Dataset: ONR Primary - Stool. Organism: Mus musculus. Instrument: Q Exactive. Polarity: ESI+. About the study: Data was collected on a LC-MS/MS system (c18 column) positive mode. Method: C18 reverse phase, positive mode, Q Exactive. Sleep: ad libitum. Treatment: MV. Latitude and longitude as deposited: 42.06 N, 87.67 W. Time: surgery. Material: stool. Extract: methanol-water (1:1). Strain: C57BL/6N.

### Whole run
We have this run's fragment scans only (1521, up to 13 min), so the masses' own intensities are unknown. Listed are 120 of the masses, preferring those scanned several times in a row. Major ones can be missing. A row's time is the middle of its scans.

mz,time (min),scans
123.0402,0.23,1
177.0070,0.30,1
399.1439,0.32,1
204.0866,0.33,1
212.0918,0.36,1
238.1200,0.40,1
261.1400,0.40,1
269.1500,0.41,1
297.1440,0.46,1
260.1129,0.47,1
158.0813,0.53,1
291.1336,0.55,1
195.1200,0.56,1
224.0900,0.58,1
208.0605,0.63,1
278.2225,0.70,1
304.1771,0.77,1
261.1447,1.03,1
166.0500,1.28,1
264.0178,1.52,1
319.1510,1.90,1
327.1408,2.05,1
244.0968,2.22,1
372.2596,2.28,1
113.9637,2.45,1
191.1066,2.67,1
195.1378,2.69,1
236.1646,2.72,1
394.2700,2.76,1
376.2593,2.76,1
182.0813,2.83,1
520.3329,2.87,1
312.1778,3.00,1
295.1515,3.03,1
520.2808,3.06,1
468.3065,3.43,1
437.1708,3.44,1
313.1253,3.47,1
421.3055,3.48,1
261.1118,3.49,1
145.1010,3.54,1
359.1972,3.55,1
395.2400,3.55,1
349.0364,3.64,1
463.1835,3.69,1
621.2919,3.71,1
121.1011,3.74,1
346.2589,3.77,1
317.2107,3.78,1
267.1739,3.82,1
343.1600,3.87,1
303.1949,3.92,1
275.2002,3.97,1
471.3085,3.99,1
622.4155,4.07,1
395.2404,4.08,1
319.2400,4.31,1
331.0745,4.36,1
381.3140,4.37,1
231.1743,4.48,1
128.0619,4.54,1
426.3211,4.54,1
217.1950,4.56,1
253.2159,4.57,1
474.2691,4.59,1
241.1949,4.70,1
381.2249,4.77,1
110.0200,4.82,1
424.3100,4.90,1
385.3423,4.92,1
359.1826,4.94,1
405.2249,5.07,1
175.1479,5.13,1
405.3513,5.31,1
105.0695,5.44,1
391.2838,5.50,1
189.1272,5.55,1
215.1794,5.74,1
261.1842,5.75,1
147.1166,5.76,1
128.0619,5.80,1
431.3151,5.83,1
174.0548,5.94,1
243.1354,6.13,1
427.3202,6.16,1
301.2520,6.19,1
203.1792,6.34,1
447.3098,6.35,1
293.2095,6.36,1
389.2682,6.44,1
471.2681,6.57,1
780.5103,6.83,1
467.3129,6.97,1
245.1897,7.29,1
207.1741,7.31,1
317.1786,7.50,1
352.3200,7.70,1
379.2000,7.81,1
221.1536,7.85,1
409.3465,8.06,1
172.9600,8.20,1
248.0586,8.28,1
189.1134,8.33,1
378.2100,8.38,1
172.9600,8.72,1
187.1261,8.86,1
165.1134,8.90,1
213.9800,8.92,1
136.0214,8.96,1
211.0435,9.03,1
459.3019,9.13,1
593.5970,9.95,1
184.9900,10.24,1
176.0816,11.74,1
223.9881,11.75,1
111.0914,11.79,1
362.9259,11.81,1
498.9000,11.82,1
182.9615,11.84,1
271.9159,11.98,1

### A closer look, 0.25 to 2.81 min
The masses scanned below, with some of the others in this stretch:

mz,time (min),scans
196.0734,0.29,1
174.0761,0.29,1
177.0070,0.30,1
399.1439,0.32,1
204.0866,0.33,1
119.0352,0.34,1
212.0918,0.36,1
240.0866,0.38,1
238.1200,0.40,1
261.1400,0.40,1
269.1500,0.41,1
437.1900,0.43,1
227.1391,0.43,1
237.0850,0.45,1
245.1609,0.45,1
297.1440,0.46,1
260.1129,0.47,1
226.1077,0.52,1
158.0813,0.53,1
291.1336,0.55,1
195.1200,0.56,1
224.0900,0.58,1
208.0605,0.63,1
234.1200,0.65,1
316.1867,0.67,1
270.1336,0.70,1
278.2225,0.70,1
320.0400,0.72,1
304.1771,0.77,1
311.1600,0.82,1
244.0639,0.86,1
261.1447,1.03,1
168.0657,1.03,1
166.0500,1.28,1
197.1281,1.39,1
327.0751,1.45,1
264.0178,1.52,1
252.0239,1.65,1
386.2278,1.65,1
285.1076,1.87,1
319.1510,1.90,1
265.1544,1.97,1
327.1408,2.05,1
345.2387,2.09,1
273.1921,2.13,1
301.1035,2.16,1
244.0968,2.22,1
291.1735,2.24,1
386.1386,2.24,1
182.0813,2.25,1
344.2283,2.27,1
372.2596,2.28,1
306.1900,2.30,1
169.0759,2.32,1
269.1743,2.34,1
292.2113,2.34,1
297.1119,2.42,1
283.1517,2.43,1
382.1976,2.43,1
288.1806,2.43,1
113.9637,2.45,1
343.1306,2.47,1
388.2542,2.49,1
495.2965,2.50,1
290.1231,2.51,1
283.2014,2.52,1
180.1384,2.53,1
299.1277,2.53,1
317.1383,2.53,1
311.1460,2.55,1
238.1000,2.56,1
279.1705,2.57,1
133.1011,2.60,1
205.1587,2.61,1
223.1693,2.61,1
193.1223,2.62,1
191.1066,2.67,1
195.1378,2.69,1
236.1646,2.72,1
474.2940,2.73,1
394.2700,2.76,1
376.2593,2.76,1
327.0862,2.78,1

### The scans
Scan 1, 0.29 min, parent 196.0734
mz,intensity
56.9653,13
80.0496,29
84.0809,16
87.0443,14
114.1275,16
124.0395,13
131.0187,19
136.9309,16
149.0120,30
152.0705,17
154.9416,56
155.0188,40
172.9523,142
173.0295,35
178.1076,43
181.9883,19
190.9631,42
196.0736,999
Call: Ion formula probably C8H15KNO2+. Another ion of the same compound would help confirm this.

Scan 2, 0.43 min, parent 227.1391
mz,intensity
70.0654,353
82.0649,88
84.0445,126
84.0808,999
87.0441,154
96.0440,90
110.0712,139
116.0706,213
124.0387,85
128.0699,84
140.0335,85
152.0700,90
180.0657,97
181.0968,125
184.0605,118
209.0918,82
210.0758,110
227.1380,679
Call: Likely formula C11H18N2O3 ([M+H]+, ion C11H19N2O3+). Likely class: Carboxylic acids and derivatives.
Ranked candidates for C11H18N2O3 [M+H]+: 0.07 1-(piperidine-2-carbonyl)pyrrolidine-2-carboxylic acid, O=C(O)C1CCCN1C(=O)C1CCCCN1 | 0.03 NC1(C(=O)N2CCCC2C(=O)O)CCCC1 | 0.90 something else
Peak assignments: m/z 70.0654 C4H8N+ | m/z 82.0649 C5H8N+ | m/z 84.0445 C4H6NO+ | m/z 84.0808 C5H10N+ | m/z 87.0441 C4H7O2+ | m/z 96.0440 C5H6NO+ | m/z 116.0706 C5H10NO2+ | m/z 124.0387 C6H6NO2+ | m/z 128.0699 C6H10NO2+ loss of C5H9NO | m/z 140.0335 C6H6NO3+ loss of C5H13N | m/z 152.0700 C8H10NO2+ loss of C3H9NO | m/z 181.0968 C9H13N2O2+ loss of C2H6O | m/z 227.1380 precursor

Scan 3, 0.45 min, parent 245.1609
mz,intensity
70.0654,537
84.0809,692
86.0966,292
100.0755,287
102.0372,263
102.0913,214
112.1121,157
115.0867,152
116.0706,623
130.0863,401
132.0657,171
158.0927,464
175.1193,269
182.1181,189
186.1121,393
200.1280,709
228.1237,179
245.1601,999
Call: Likely formula C10H20N4O3 ([M+H]+, ion C10H21N4O3+). Likely class: Carboxylic acids and derivatives.
Peak assignments: m/z 70.0654 C4H8N+ | m/z 84.0809 C5H10N+ | m/z 86.0966 C5H12N+ | m/z 100.0755 C5H10NO+ | m/z 102.0913 C5H12NO+ | m/z 112.1121 C7H14N+ | m/z 115.0867 C5H11N2O+ | m/z 116.0706 C5H10NO2+ | m/z 130.0863 C6H12NO2+ | m/z 132.0657 C5H10NO3+ | m/z 158.0927 C6H12N3O2+ loss of C4H9NO | m/z 175.1193 C6H15N4O2+ loss of C4H6O | m/z 186.1121 C9H16NO3+ loss of CH5N3 | m/z 245.1601 precursor

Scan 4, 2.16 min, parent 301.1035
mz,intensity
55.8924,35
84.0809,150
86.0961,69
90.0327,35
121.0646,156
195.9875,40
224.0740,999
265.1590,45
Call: Candidate ion formulas, none certain: C13H21N2O2S2+ 0.73. The first would be C13H20N2O2S2 as [M+H]+. Under C13H21N2O2S2+: peaks explained: 224.0740 C11H14NO2S+, 121.0646 C8H9O+, 86.0961 C5H12N+, 84.0809 C5H10N+.

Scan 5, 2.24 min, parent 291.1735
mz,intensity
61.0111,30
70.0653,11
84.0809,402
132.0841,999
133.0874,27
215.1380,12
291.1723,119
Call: Likely formula C13H26N2O3S ([M+H]+, ion C13H27N2O3S+). Likely class: Carboxylic acids and derivatives.
Peak assignments: m/z 84.0809 C5H10N+ | m/z 132.0841 C6H14NS+ | m/z 291.1723 precursor

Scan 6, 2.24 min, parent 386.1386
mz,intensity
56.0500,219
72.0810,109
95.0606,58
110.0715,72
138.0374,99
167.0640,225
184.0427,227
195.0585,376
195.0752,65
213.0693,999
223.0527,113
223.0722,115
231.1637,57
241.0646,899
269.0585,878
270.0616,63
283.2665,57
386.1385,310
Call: Fragments with one fitting formula: 110.0715 C5H8N3+, 95.0606 C5H7N2+, 72.0810 C4H10N+, 56.0500 C3H6N+.

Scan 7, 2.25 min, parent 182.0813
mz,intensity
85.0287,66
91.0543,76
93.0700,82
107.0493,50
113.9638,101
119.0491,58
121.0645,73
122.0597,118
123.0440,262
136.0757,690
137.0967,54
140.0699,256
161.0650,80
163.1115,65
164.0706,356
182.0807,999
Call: Likely formula C9H11NO3 ([M+H]+, ion C9H12NO3+).
Peak assignments: m/z 85.0287 C4H5O2+ loss of C5H7NO | m/z 91.0543 C7H7+ loss of C2H5NO3 | m/z 93.0700 C7H9+ loss of C2H3NO3 | m/z 107.0493 C7H7O+ loss of C2H5NO2 | m/z 119.0491 C8H7O+ loss of CH5NO2 | m/z 121.0645 C8H9O+ loss of CH3NO2 | m/z 122.0597 C7H8NO+ loss of C2H4O2 | m/z 123.0440 C7H7O2+ loss of C2H5NO | m/z 136.0757 C8H10NO+ loss of CH2O2 | m/z 140.0699 C7H10NO2+ loss of C2H2O | m/z 164.0706 C9H10NO2+ loss of H2O | m/z 182.0807 precursor

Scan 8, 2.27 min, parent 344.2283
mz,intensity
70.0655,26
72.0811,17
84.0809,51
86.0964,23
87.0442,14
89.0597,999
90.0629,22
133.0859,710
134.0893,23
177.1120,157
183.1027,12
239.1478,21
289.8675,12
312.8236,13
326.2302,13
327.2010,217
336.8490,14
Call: Best structure, with high confidence: heptaethylene glycol, OCCOCCOCCOCCOCCOCCOCCO (C14H30O8, [M+NH4]+). Likely class: Organooxygen compounds.
Ranked candidates for C14H30O8 [M+NH4]+: 0.96 heptaethylene glycol, OCCOCCOCCOCCOCCOCCOCCO | 0.04 something else
Peak assignments: m/z 89.0597 C4H9O2+ from *CCOCCO | m/z 133.0859 C6H13O3+ from *CCOCCOCCO | m/z 177.1120 C8H17O4+ from *CCOCCOCCOCCO | m/z 327.2010 C14H31O8+ loss of NH3

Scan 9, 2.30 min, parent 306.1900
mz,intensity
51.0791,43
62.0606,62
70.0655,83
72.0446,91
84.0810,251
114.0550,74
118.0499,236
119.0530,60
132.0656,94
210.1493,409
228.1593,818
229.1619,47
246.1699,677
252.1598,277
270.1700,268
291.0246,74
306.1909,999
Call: Likely formula C14H27NO6 ([M+H]+, ion C14H28NO6+).
Peak assignments: m/z 62.0606 C2H8NO+ | m/z 70.0655 C4H8N+ | m/z 72.0446 C3H6NO+ | m/z 84.0810 C5H10N+ | m/z 114.0550 C5H8NO2+ | m/z 118.0499 C4H8NO3+ | m/z 132.0656 C5H10NO3+ | m/z 210.1493 C12H20NO2+ | m/z 228.1593 C12H22NO3+ loss of C2H6O3 | m/z 246.1699 C12H24NO4+ loss of C2H4O2 | m/z 252.1598 C14H22NO3+ loss of 3 H2O | m/z 270.1700 C14H24NO4+ loss of 2 H2O | m/z 306.1909 precursor

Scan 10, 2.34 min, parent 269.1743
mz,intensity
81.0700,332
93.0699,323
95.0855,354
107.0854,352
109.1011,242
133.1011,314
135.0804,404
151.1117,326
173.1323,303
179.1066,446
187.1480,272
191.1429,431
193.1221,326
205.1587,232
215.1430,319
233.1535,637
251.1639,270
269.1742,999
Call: Likely formula C15H24O4 ([M+H]+, ion C15H25O4+).
Ranked candidates for C15H24O4 [M+H]+: 0.08 Deoxydihydro-artemisinin, CC1CCC2C(C)C(O)OC3OC4(C)CCC1C32O4 | 0.03 CC1CCC2C(C)COC3OC4(C)CCC1C32OO4 | 0.89 something else
Peak assignments: m/z 81.0700 C6H9+ | m/z 93.0699 C7H9+ | m/z 95.0855 C7H11+ | m/z 107.0854 C8H11+ | m/z 109.1011 C8H13+ | m/z 133.1011 C10H13+ | m/z 135.0804 C9H11O+ | m/z 151.1117 C10H15O+ | m/z 173.1323 C13H17+ | m/z 179.1066 C11H15O2+ loss of C4H10O2 | m/z 187.1480 C14H19+ | m/z 191.1429 C13H19O+ loss of C2H6O3 | m/z 193.1221 C12H17O2+ loss of C3H8O2 | m/z 205.1587 C14H21O+ loss of CH2O2 + H2O | m/z 215.1430 C15H19O+ loss of 3 H2O | m/z 233.1535 C15H21O2+ loss of 2 H2O | m/z 251.1639 C15H23O3+ loss of H2O | m/z 269.1742 precursor

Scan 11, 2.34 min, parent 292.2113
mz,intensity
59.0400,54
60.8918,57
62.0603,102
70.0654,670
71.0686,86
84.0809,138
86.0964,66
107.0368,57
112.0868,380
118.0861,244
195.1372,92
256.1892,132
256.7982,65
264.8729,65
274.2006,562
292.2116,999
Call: Likely formula C14H29NO5 ([M+H]+, ion C14H30NO5+).
Peak assignments: m/z 62.0603 C2H8NO+ | m/z 70.0654 C4H8N+ | m/z 84.0809 C5H10N+ | m/z 86.0964 C5H12N+ | m/z 118.0861 C5H12NO2+ | m/z 195.1372 C12H19O2+ | m/z 274.2006 C14H28NO4+ loss of H2O | m/z 292.2116 precursor

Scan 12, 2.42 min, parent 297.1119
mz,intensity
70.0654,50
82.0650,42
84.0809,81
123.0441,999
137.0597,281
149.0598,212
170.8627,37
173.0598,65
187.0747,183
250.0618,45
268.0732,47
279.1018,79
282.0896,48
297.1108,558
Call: Ion formula C18H17O4+; adduct and structure open.
Peak assignments: m/z 123.0441 C7H7O2+ | m/z 137.0597 C8H9O2+ | m/z 149.0598 C9H9O2+ | m/z 173.0598 C11H9O2+ | m/z 187.0747 C12H11O2+ | m/z 279.1018 C18H15O3+ loss of H2O | m/z 297.1108 precursor

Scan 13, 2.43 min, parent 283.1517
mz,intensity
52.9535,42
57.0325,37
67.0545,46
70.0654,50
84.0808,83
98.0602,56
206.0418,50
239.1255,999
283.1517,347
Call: Fragments with one fitting formula: 98.0602 C5H8NO+, 84.0808 C5H10N+, 70.0654 C4H8N+.

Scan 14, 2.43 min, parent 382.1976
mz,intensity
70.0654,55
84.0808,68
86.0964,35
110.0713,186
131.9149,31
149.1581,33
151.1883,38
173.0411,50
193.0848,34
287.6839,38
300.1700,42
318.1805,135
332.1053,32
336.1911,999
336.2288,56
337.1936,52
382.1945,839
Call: Candidate ion formulas, none certain: C18H28N3O6+ 0.64. The first would be C18H27N3O6 as [M+H]+. Under C18H28N3O6+: assigned ions: 336.1911 C17H26N3O4+, 318.1805 C17H24N3O3+, 300.1700 C17H22N3O2+, 110.0713 C5H8N3+, 84.0808 C5H10N+, 70.0654 C4H8N+. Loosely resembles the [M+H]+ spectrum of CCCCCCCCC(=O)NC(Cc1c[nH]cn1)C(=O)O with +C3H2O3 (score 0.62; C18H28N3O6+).

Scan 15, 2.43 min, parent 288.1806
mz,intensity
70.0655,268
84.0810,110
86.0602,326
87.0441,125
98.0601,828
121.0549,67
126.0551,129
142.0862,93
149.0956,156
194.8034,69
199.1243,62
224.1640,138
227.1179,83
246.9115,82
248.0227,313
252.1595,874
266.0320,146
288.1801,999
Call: Likely formula C14H25NO5 ([M+H]+, ion C14H26NO5+).
Peak assignments: m/z 70.0655 C4H8N+ | m/z 84.0810 C5H10N+ | m/z 86.0602 C4H8NO+ | m/z 87.0441 C4H7O2+ | m/z 98.0601 C5H8NO+ | m/z 126.0551 C6H8NO2+ | m/z 142.0862 C7H12NO2+ | m/z 149.0956 C10H13O+ | m/z 224.1640 C13H22NO2+ loss of CH2O2 + H2O | m/z 252.1595 C14H22NO3+ loss of 2 H2O | m/z 288.1801 precursor

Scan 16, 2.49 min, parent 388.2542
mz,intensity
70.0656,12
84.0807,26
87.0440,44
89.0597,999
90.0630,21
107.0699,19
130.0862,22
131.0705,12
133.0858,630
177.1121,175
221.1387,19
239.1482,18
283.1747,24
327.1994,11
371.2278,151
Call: Best structure, with high confidence: Octaethylene glycol, OCCOCCOCCOCCOCCOCCOCCOCCO (C16H34O9, [M+NH4]+). Likely class: Organooxygen compounds.
Ranked candidates for C16H34O9 [M+NH4]+: 0.90 Octaethylene glycol, OCCOCCOCCOCCOCCOCCOCCOCCO | 0.10 something else
Peak assignments: m/z 87.0440 C4H7O2+ | m/z 89.0597 C4H9O2+ from *CCOCCO | m/z 133.0858 C6H13O3+ from *CCOCCOCCO | m/z 177.1121 C8H17O4+ from *CCOCCOCCOCCO | m/z 371.2278 C16H35O9+ loss of NH3

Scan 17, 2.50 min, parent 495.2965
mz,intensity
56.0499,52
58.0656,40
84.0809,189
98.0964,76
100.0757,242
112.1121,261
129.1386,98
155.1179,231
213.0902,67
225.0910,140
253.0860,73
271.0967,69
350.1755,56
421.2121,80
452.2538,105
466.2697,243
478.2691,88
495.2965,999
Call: Likely formula C28H38N4O4 ([M+H]+, ion C28H39N4O4+). Likely class: Macrolactams.
Ranked candidates for C28H38N4O4 [M+H]+: 0.18 O=C1CC2NCCCNCCCCN(CCCN1)C(=O)CCc1ccc(O)c(c1)Oc1ccc2cc1 (in silico) | 0.82 something else
Peak assignments: m/z 56.0499 C3H6N+ | m/z 58.0656 C3H8N+ | m/z 84.0809 C5H10N+ | m/z 98.0964 C6H12N+ | m/z 100.0757 C5H10NO+ | m/z 112.1121 C7H14N+ | m/z 129.1386 C7H17N2+ | m/z 155.1179 C8H15N2O+ | m/z 213.0902 C14H13O2+ | m/z 225.0910 C15H13O2+ | m/z 253.0860 C16H13O3+ | m/z 350.1755 C22H24NO3+ | m/z 421.2121 C25H29N2O4+ loss of C3H10N2 | m/z 452.2538 C26H34N3O4+ loss of C2H5N | m/z 466.2697 C27H36N3O4+ loss of CH3N | m/z 478.2691 C28H36N3O4+ loss of NH3 | m/z 495.2965 precursor

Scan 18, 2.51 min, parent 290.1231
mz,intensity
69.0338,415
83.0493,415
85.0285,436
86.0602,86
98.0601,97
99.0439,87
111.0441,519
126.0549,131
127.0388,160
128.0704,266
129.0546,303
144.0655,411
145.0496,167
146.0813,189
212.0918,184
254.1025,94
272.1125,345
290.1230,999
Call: Ion formula C12H20NO7+; adduct and structure open.
Peak assignments: m/z 69.0338 C4H5O+ | m/z 83.0493 C5H7O+ | m/z 85.0285 C4H5O2+ | m/z 86.0602 C4H8NO+ | m/z 98.0601 C5H8NO+ | m/z 99.0439 C5H7O2+ | m/z 111.0441 C6H7O2+ | m/z 126.0549 C6H8NO2+ | m/z 127.0388 C6H7O3+ | m/z 128.0704 C6H10NO2+ | m/z 129.0546 C6H9O3+ | m/z 144.0655 C6H10NO3+ | m/z 145.0496 C6H9O4+ | m/z 146.0813 C6H12NO3+ | m/z 212.0918 C10H14NO4+ loss of C2H6O3 | m/z 254.1025 C12H16NO5+ loss of 2 H2O | m/z 272.1125 C12H18NO6+ loss of H2O | m/z 290.1230 precursor

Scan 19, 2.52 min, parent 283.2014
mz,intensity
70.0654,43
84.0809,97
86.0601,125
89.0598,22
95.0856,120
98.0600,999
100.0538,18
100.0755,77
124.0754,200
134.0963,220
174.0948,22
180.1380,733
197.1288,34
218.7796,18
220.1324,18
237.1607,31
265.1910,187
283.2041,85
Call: Ion formula C15H27N2O3+; adduct and structure open.
Peak assignments: m/z 70.0654 C4H8N+ | m/z 84.0809 C5H10N+ | m/z 86.0601 C4H8NO+ | m/z 95.0856 C7H11+ | m/z 98.0600 C5H8NO+ | m/z 100.0755 C5H10NO+ | m/z 124.0754 C7H10NO+ | m/z 134.0963 C9H12N+ | m/z 180.1380 C11H18NO+ | m/z 265.1910 C15H25N2O2+ loss of H2O | m/z 283.2041 precursor

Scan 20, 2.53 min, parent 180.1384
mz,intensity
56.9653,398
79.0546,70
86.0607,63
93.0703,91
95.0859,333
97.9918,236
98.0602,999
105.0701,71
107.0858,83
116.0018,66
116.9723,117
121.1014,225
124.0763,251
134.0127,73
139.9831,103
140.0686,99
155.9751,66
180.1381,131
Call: Ion formula C11H18NO+; adduct and structure open.
Peak assignments: m/z 79.0546 C6H7+ | m/z 86.0607 C4H8NO+ loss of C7H10 | m/z 93.0703 C7H9+ loss of C4H9NO | m/z 95.0859 C7H11+ loss of C4H7NO | m/z 98.0602 C5H8NO+ loss of C6H10 | m/z 105.0701 C8H9+ loss of C3H9NO | m/z 107.0858 C8H11+ loss of C3H7NO | m/z 121.1014 C9H13+ loss of C2H5NO | m/z 124.0763 C7H10NO+ loss of C4H8 | m/z 180.1381 precursor

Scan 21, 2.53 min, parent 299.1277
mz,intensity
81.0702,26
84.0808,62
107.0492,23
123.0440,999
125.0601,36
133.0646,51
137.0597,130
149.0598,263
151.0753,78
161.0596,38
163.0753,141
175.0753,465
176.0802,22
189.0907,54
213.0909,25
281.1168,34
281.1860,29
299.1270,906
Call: Ion formula C18H19O4+; adduct and structure open.
Peak assignments: m/z 123.0440 C7H7O2+ | m/z 133.0646 C9H9O+ | m/z 137.0597 C8H9O2+ | m/z 149.0598 C9H9O2+ | m/z 151.0753 C9H11O2+ | m/z 163.0753 C10H11O2+ | m/z 175.0753 C11H11O2+ | m/z 189.0907 C12H13O2+ | m/z 299.1270 precursor

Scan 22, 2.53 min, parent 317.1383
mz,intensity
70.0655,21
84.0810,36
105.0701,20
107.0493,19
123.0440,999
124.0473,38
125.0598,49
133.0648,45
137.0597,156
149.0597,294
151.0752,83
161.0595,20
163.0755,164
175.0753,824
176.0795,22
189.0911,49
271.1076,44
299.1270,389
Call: Ion formula C18H21O5+; adduct and structure open.
Peak assignments: m/z 123.0440 C7H7O2+ | m/z 125.0598 C7H9O2+ | m/z 133.0648 C9H9O+ | m/z 137.0597 C8H9O2+ | m/z 149.0597 C9H9O2+ | m/z 151.0752 C9H11O2+ | m/z 163.0755 C10H11O2+ | m/z 175.0753 C11H11O2+ | m/z 189.0911 C12H13O2+ | m/z 299.1270 C18H19O4+ loss of H2O

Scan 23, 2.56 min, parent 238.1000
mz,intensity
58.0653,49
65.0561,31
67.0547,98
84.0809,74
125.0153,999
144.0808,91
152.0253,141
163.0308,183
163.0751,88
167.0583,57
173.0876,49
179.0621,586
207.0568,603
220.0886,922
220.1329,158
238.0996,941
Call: Best structure, with high confidence: Ketamine, CNC1(c2ccccc2Cl)CCCCC1=O (C13H16ClNO, [M+H]+). Likely class: Benzene and substituted derivatives.
Ranked candidates for C13H16ClNO [M+H]+: 0.93 Ketamine, CNC1(c2ccccc2Cl)CCCCC1=O | 0.07 something else
Peak assignments: m/z 58.0653 C3H8N+ | m/z 67.0547 C5H7+ | m/z 84.0809 C5H10N+ | m/z 125.0153 C7H6Cl+ chlorobenzyl | m/z 144.0808 C10H10N+ loss of C3H7ClO | m/z 152.0253 C8H7ClN+ loss of C5H10O | m/z 163.0308 C10H8Cl+ loss of C3H9NO | m/z 179.0621 C11H12Cl+ loss of C2H5NO | m/z 207.0568 C12H12ClO+ loss of CH5N | m/z 220.0886 C13H15ClN+ loss of H2O | m/z 238.0996 precursor

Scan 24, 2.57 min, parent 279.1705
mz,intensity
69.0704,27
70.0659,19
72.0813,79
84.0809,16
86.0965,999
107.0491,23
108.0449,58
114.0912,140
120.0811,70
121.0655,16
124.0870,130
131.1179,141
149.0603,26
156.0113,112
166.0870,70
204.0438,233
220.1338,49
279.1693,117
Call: Likely formula C15H22N2O3 ([M+H]+, ion C15H23N2O3+). Likely class: Carboxylic acids and derivatives.
Ranked candidates for C15H22N2O3 [M+H]+: 0.16 H-Ile-Phe, CCC(C)C(N)C(=O)NC(Cc1ccccc1)C(=O)O | 0.12 H-Leu-Phe-OH, CC(C)CC(N)C(=O)NC(Cc1ccccc1)C(=O)O | 0.72 something else
Peak assignments: m/z 72.0813 C4H10N+ | m/z 86.0965 C5H12N+ | m/z 108.0449 C6H6NO+ | m/z 114.0912 C6H12NO+ | m/z 120.0811 C8H10N+ | m/z 131.1179 C6H15N2O+ | m/z 166.0870 C9H12NO2+ | m/z 220.1338 C13H18NO2+ loss of C2H5NO | m/z 279.1693 precursor

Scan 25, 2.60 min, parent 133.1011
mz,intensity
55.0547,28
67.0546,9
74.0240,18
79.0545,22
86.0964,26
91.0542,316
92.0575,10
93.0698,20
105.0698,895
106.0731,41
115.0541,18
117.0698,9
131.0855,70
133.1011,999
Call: Ion formula C10H13+; adduct and structure open.
Peak assignments: m/z 91.0542 C7H7+ loss of C3H6 | m/z 105.0698 C8H9+ loss of C2H4 | m/z 133.1011 precursor

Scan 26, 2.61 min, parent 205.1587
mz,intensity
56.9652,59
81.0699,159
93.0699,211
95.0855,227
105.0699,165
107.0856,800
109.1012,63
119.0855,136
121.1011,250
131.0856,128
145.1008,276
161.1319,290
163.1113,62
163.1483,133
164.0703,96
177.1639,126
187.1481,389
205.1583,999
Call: Ion formula C14H21O+; adduct and structure open.
Peak assignments: m/z 81.0699 C6H9+ | m/z 93.0699 C7H9+ | m/z 95.0855 C7H11+ | m/z 105.0699 C8H9+ | m/z 107.0856 C8H11+ loss of C6H10O | m/z 109.1012 C8H13+ loss of C6H8O | m/z 119.0855 C9H11+ loss of C5H10O | m/z 121.1011 C9H13+ loss of C5H8O | m/z 131.0856 C10H11+ loss of C4H10O | m/z 145.1008 C11H13+ loss of C3H8O | m/z 161.1319 C12H17+ loss of C2H4O | m/z 163.1113 C11H15O+ loss of C3H6 | m/z 163.1483 C12H19+ loss of C2H2O | m/z 177.1639 C13H21+ loss of CO | m/z 187.1481 C14H19+ loss of H2O | m/z 205.1583 precursor

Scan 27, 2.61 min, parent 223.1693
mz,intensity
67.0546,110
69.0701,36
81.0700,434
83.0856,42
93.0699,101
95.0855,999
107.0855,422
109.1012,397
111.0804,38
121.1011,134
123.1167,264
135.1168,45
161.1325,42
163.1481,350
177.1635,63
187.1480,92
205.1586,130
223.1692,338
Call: Ion formula C14H23O2+; adduct and structure open.
Peak assignments: m/z 67.0546 C5H7+ | m/z 81.0700 C6H9+ | m/z 83.0856 C6H11+ | m/z 93.0699 C7H9+ | m/z 95.0855 C7H11+ | m/z 107.0855 C8H11+ | m/z 109.1012 C8H13+ | m/z 121.1011 C9H13+ | m/z 123.1167 C9H15+ | m/z 135.1168 C10H15+ loss of C4H8O2 | m/z 161.1325 C12H17+ loss of C2H6O2 | m/z 163.1481 C12H19+ loss of C2H4O2 | m/z 177.1635 C13H21+ loss of CH2O2 | m/z 187.1480 C14H19+ loss of 2 H2O | m/z 205.1586 C14H21O+ loss of H2O | m/z 223.1692 precursor

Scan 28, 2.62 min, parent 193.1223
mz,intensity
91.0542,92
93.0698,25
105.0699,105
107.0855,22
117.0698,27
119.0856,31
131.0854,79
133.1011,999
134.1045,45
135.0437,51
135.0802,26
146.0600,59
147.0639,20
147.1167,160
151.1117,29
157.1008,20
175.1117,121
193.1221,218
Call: Ion formula C12H17O2+; adduct and structure open.
Peak assignments: m/z 91.0542 C7H7+ | m/z 105.0699 C8H9+ loss of C4H8O2 | m/z 131.0854 C10H11+ loss of C2H6O2 | m/z 133.1011 C10H13+ loss of C2H4O2 | m/z 135.0437 C8H7O2+ loss of C4H10 | m/z 147.1167 C11H15+ loss of CH2O2 | m/z 175.1117 C12H15O+ loss of H2O | m/z 193.1221 precursor

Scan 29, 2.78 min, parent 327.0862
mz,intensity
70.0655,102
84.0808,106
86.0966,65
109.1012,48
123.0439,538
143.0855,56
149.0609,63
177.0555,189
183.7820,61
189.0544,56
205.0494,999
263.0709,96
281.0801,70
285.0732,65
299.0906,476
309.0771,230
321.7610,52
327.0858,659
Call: Precursor loses CO to 299.0906. Fragments with one fitting formula: 143.0855 C11H11+, 123.0439 C7H7O2+, 86.0966 C5H12N+, 84.0808 C5H10N+, 70.0655 C4H8N+.

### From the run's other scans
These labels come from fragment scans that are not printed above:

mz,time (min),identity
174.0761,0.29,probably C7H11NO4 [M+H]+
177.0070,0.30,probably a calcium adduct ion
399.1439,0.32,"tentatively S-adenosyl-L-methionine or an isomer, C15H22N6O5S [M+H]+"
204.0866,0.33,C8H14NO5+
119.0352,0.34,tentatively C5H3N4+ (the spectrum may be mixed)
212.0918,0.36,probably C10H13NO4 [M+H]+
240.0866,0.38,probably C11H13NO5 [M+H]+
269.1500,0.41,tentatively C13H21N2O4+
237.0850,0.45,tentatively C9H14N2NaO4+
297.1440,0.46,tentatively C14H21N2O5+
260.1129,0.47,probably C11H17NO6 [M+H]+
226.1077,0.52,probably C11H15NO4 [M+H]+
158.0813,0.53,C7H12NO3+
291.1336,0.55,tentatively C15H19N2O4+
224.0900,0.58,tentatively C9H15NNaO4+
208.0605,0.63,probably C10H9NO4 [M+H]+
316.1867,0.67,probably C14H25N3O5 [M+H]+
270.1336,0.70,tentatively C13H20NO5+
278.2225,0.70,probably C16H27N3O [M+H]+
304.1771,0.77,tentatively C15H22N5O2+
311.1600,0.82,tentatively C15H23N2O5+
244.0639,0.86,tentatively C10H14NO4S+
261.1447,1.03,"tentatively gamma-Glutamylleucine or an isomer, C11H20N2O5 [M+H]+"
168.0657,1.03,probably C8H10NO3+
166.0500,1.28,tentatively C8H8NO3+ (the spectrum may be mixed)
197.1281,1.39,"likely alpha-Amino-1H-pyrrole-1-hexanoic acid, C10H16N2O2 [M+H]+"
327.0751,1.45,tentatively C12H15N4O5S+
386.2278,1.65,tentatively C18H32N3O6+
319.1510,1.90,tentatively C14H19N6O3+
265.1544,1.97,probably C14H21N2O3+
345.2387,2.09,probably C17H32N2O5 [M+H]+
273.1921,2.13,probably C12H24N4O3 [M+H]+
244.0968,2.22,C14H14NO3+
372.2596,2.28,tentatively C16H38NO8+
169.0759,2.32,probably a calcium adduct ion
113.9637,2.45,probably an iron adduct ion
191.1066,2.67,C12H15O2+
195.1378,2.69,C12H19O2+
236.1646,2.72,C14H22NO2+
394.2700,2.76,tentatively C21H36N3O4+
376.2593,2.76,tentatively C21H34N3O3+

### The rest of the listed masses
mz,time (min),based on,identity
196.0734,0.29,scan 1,tentatively C8H15KNO2+
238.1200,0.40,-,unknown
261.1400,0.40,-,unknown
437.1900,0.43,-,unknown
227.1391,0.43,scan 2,probably C11H18N2O3 [M+H]+
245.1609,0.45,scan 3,probably C10H20N4O3 [M+H]+
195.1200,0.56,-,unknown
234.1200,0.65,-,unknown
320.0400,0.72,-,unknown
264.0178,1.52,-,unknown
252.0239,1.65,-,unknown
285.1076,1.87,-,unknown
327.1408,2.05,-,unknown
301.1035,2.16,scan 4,unknown
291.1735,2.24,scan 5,probably C13H26N2O3S [M+H]+
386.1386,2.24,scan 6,unknown
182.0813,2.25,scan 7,probably C9H11NO3 [M+H]+
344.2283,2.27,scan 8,"heptaethylene glycol, C14H30O8 [M+NH4]+, usually a lab contaminant"
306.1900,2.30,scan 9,probably C14H27NO6 [M+H]+
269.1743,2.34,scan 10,probably C15H24O4 [M+H]+
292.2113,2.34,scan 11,probably C14H29NO5 [M+H]+
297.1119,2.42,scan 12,C18H17O4+
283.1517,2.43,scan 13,unknown
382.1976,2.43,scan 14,unknown
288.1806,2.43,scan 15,probably C14H25NO5 [M+H]+
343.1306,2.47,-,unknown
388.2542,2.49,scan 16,"Octaethylene glycol, C16H34O9 [M+NH4]+, usually a lab contaminant"
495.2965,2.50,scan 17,probably C28H38N4O4 [M+H]+
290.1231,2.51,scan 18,C12H20NO7+
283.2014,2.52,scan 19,C15H27N2O3+
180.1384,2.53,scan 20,C11H18NO+
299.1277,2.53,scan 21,C18H19O4+
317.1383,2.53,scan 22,C18H21O5+
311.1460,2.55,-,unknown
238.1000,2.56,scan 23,"Ketamine, C13H16ClNO [M+H]+"
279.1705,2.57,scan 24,probably C15H22N2O3 [M+H]+
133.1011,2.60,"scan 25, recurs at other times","C10H13+ (perhaps background, or a peak's tail)"
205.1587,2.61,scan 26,C14H21O+
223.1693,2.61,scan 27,C14H23O2+
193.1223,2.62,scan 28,C12H17O2+
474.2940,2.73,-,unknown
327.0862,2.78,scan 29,unknown